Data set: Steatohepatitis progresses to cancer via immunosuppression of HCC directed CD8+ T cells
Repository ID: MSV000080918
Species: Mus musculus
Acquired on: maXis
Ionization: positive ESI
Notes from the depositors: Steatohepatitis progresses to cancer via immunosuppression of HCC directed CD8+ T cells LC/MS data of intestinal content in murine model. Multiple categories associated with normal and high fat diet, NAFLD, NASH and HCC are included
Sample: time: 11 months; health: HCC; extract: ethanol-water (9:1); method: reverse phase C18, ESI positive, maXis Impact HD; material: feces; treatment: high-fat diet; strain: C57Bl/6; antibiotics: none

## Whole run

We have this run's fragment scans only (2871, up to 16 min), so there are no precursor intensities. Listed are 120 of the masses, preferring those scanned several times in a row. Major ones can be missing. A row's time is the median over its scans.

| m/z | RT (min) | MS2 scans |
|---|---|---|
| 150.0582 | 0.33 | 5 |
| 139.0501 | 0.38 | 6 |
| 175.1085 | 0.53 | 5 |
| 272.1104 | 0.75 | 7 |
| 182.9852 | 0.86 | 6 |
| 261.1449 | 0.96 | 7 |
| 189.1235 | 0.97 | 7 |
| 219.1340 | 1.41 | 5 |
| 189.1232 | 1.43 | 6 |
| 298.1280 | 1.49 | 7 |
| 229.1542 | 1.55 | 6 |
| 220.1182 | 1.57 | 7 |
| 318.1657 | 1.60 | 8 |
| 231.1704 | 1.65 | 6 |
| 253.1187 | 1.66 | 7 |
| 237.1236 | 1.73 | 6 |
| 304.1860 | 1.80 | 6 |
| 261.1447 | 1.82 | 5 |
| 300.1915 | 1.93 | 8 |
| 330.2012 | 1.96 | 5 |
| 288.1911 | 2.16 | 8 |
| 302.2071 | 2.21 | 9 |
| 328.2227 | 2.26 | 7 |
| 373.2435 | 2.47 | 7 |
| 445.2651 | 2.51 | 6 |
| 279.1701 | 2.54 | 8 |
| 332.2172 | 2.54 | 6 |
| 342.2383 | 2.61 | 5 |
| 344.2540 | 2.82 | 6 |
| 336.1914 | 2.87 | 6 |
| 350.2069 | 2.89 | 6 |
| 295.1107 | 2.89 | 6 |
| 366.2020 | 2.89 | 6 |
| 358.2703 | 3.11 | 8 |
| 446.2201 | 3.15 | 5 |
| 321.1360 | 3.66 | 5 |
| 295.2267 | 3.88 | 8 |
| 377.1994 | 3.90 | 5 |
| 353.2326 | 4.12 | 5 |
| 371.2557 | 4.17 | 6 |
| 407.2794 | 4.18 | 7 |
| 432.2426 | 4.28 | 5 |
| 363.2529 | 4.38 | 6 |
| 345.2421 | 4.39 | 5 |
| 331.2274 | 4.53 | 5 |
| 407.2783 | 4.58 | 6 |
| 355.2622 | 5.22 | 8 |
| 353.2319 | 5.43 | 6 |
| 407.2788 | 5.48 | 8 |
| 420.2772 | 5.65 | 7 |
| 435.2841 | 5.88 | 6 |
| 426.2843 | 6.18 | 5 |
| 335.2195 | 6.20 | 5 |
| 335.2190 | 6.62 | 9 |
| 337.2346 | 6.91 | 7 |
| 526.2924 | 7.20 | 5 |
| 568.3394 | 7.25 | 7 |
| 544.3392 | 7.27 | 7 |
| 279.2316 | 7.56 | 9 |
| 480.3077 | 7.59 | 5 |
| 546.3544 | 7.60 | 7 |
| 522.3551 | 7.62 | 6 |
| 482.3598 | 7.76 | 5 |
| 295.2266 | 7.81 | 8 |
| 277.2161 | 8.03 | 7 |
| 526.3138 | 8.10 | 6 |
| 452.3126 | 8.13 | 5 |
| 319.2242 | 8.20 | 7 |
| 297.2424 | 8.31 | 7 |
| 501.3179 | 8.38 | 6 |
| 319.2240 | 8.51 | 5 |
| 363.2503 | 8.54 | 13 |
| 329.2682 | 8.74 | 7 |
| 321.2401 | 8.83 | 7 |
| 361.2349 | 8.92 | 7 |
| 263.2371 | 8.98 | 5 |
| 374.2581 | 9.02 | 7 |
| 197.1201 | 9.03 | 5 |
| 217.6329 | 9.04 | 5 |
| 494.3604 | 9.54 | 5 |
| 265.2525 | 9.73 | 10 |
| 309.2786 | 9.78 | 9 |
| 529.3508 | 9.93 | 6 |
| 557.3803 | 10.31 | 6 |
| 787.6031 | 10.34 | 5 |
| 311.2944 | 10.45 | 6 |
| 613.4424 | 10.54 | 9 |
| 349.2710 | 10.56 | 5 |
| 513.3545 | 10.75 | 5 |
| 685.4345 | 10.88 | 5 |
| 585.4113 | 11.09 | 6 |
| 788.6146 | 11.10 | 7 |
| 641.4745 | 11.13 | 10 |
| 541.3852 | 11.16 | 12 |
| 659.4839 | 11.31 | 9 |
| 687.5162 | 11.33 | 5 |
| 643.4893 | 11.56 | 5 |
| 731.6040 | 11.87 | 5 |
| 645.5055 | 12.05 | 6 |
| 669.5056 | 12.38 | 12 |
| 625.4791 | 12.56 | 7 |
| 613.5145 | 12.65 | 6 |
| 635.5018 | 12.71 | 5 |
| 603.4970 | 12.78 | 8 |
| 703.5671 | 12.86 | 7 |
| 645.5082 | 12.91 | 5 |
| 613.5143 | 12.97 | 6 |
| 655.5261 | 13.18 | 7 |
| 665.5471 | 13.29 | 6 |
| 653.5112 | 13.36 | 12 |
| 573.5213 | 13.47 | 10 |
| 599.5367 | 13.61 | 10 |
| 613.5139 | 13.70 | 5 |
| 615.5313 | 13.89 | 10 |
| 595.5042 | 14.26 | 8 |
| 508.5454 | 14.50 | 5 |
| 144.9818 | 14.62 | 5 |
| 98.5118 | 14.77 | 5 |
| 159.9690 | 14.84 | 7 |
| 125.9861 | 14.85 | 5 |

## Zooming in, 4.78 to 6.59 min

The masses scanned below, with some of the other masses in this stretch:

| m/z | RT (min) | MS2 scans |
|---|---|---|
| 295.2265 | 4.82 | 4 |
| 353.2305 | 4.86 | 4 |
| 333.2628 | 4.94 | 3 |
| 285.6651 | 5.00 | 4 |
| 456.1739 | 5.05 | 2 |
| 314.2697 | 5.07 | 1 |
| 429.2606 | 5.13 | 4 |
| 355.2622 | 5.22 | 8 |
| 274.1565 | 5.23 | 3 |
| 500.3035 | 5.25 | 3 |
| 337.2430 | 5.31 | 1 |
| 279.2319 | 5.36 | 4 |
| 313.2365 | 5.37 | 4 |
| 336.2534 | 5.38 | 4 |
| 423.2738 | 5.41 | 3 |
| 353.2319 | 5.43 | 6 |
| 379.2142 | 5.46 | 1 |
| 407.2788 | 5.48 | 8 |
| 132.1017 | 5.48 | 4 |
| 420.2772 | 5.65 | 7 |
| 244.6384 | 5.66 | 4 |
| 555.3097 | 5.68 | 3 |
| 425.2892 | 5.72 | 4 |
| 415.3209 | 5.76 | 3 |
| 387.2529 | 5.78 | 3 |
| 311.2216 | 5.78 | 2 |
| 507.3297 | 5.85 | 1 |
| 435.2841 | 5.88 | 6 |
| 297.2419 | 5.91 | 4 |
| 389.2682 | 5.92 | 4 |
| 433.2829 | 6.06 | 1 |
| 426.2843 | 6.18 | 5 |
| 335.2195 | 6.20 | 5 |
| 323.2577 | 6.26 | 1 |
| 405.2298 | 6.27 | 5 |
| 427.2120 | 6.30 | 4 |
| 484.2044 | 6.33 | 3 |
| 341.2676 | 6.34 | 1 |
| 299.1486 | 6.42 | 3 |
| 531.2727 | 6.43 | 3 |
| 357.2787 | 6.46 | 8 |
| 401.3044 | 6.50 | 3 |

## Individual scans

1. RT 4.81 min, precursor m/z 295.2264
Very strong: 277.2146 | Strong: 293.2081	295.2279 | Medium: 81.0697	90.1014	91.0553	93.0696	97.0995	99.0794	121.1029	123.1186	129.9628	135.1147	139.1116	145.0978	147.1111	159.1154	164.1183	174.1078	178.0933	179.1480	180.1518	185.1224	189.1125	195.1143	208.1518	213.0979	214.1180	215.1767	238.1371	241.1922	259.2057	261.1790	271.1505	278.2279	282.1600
Composition C18H31O3+; not identified further. (p = 1.00).
Assigned peaks: 81.0697 C6H9+; 93.0696 C7H9+; 99.0794 C6H11O+; 139.1116 C9H15O+; 159.1154 C12H15+; 259.2057 C18H27O+ loss of 2 H2O; 277.2146 C18H29O2+ loss of H2O; 295.2279 C18H31O3+ precursor

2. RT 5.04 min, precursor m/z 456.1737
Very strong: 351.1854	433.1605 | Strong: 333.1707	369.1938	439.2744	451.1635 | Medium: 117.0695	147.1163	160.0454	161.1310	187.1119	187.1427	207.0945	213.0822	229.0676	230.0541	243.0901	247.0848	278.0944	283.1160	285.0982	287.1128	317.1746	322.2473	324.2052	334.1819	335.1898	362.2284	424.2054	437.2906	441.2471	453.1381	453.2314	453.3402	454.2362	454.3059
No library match. No confident formula. Low-mass fragments fit 147.1163 C11H15+, 117.0695 C9H9+.

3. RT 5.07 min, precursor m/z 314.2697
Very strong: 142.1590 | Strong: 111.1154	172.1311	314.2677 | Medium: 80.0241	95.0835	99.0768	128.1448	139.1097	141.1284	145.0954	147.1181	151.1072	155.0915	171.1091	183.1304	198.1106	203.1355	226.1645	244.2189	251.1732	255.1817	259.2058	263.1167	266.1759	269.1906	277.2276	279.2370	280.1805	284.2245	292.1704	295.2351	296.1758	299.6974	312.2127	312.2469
Ion formula probably C18H36NO3+. Much of the strong signal is not assigned to this ion.

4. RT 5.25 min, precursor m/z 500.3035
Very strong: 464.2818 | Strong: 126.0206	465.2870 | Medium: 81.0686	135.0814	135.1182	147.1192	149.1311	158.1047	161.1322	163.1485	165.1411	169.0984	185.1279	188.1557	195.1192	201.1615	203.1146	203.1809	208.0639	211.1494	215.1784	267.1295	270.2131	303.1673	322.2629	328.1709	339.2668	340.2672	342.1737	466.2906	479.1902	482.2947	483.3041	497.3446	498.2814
Composition C26H46NO6S+; not identified further. (p = 1.00). Likely class: Steroids and steroid derivatives.
Ranked candidates for C26H45NO6S [M+H]+: Taurodeoxycholic acid, CC(CCC(=O)NCCS(=O)(=O)O)C1CCC2C3CCC4CC(O)CCC4(C)C3CC(O)C12C (9%); Taurochenodeoxycholic acid, CC(CCC(=O)NCCS(=O)(=O)O)C1CCC2C3C(O)CC4CC(O)CCC4(C)C3CCC12C (6%); something else (85%)
Assigned peaks: 126.0206 C2H8NO3S+; 147.1192 C8H19S+; 149.1311 C11H17+; 161.1322 C12H17+; 163.1485 C12H19+; 195.1192 C12H19S+; 208.0639 C7H14NO4S+; 215.1784 C16H23+; 339.2668 C24H35O+; 340.2672 C20H38NOS+; 342.1737 C17H28NO4S+; 464.2818 C26H42NO4S+ loss of 2 H2O

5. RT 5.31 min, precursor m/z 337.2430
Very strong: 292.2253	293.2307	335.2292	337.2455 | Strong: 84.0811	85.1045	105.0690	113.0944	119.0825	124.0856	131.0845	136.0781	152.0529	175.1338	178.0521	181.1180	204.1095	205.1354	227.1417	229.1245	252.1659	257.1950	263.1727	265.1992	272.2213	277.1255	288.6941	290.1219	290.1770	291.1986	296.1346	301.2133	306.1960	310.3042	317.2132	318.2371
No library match. No confident formula. Low-mass fragments fit 131.0845 C10H11+, 105.0690 C8H9+, 84.0811 C5H10N+. Often a marker: 84.0811 (lysine or pipecolate immonium); isomers are possible.

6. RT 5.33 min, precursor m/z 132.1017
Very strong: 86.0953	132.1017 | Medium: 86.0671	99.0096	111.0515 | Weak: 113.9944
C6H14NO2+; most likely C6H13NO2 as [M+H]+. No structure assigned. (p = 0.93). Likely class: Carboxylic acids and derivatives.
Assigned peaks: 86.0953 C5H12N+ loss of CH2O2; 132.1017 C6H14NO2+ precursor

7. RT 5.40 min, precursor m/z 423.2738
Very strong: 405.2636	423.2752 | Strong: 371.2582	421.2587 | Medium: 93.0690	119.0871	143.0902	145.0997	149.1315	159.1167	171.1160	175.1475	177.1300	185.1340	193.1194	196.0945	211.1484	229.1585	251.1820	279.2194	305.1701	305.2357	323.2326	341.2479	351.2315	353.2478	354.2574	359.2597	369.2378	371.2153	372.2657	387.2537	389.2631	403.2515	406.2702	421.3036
Composition C24H39O6+; not identified further. (p = 0.97).
Assigned peaks: 93.0690 C7H9+; 149.1315 C11H17+; 159.1167 C12H15+; 171.1160 C13H15+; 175.1475 C13H19+; 211.1484 C16H19+; 229.1585 C16H21O+; 341.2479 C23H33O2+; 351.2315 C24H31O2+; 387.2537 C24H35O4+ loss of 2 H2O; 405.2636 C24H37O5+ loss of H2O; 406.2702 C24H38O5+•; 423.2752 C24H39O6+ precursor

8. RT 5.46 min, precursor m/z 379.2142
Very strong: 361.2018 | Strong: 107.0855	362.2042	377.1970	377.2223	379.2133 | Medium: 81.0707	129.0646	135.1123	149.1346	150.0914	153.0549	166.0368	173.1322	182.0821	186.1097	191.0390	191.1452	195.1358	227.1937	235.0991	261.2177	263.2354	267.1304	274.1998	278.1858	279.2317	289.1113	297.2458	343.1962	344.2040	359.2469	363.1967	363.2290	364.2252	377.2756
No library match. No confident formula. Neutral losses: H2O to 361.2018. Low-mass fragments fit 173.1322 C13H17+, 153.0549 C8H9O3+, 150.0914 C9H12NO+, 135.1123 C5H15N2O2+, 107.0855 C8H11+.

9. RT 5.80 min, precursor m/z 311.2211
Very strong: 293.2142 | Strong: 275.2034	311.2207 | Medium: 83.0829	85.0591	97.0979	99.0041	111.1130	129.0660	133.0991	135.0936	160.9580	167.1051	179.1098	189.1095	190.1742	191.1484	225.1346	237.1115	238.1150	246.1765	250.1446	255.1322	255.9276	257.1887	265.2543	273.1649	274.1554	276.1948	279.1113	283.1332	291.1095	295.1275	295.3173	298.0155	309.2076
Ion formula probably C18H31O4+. Much of the strong signal is not assigned to this ion.

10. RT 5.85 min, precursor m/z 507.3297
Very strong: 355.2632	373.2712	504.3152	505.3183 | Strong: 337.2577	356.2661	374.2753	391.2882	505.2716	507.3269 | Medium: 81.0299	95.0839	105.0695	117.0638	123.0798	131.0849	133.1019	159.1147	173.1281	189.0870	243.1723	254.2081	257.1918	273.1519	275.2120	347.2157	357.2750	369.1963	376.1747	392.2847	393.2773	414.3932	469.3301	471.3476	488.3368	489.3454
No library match. No confident formula. Low-mass fragments fit 173.1281 C8H17N2O2+, 131.0849 C10H11+, 105.0695 C8H9+.

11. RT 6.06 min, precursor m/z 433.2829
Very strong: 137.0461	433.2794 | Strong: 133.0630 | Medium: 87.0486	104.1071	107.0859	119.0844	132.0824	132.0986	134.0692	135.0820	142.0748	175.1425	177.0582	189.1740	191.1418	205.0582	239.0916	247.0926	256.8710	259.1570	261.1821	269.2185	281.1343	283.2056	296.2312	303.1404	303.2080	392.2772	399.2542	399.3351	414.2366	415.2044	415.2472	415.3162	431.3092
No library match. No confident formula. Low-mass fragments fit 119.0844 C9H11+, 107.0859 C8H11+, 104.1071 C5H14NO+.

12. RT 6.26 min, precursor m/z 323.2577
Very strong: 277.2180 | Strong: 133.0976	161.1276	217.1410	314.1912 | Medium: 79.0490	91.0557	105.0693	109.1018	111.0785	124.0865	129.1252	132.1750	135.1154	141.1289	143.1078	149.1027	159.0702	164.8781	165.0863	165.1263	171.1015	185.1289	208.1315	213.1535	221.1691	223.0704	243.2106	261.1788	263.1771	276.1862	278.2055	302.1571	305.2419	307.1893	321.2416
Ion formula probably C20H35O3+. Much of the strong signal is not assigned to this ion.

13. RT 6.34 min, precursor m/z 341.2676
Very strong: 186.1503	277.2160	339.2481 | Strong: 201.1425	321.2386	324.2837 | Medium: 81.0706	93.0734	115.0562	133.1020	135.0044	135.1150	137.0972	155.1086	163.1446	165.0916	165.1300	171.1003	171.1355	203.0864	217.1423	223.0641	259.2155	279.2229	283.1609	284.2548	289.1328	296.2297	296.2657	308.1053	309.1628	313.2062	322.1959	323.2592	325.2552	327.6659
Ion formula probably C20H37O4+. Much of the strong signal is not assigned to this ion.

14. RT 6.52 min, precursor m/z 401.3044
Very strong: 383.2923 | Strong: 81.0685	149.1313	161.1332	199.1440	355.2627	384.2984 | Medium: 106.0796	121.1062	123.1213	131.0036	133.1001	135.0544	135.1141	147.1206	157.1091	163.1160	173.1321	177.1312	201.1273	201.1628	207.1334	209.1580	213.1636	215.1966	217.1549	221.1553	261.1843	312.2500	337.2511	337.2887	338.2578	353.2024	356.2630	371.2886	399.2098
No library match. No confident formula. Neutral losses: H2O to 383.2923, C2H6O to 355.2627, CH2O2 + H2O to 337.2887. Low-mass fragments fit 173.1321 C13H17+, 149.1313 C11H17+, 133.1001 C10H13+.

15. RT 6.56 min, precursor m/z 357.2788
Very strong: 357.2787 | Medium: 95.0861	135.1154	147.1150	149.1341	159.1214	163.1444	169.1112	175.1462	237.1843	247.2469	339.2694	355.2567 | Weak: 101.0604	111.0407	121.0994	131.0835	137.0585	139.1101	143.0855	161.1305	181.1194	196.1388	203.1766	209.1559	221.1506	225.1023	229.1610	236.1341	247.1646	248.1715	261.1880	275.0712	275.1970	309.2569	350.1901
Ion formula probably C24H37O2+.

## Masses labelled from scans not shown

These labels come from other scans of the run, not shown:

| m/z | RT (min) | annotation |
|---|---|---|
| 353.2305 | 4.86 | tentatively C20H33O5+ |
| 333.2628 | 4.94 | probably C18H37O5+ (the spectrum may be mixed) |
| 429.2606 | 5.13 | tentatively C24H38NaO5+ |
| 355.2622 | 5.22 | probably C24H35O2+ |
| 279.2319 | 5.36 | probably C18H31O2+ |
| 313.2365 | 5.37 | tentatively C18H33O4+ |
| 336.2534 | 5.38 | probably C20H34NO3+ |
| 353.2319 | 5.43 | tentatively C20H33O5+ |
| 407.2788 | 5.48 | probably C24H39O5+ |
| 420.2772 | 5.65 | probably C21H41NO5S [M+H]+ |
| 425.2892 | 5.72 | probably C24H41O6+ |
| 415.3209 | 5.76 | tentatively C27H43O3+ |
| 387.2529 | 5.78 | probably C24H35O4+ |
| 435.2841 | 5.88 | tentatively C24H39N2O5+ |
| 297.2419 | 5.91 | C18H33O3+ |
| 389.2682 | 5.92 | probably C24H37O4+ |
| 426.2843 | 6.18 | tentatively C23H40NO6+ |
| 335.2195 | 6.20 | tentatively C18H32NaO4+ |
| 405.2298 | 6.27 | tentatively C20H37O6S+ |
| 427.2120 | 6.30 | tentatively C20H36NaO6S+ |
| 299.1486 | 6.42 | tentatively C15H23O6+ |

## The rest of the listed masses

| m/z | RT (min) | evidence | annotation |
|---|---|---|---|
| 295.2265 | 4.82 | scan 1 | C18H31O3+ |
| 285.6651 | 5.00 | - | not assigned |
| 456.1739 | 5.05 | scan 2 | not assigned |
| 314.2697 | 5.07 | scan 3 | tentatively C18H36NO3+ (the spectrum may be mixed) |
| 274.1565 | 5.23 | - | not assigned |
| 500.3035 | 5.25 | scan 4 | C26H46NO6S+ |
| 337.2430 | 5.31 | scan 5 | not assigned |
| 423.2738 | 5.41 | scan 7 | C24H39O6+ |
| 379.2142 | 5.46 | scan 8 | not assigned |
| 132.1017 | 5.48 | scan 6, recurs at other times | probably C6H13NO2 [M+H]+ (perhaps background, or a peak's tail) |
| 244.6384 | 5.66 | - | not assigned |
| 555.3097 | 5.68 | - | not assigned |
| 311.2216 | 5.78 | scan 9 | tentatively C18H31O4+ (the spectrum may be mixed) |
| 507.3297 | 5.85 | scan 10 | not assigned |
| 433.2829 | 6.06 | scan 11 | not assigned |
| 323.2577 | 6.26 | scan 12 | tentatively C20H35O3+ (the spectrum may be mixed) |
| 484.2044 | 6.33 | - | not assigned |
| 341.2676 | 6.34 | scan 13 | tentatively C20H37O4+ (the spectrum may be mixed) |
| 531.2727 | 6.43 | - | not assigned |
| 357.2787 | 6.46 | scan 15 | tentatively C24H37O2+ |
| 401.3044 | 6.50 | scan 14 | not assigned |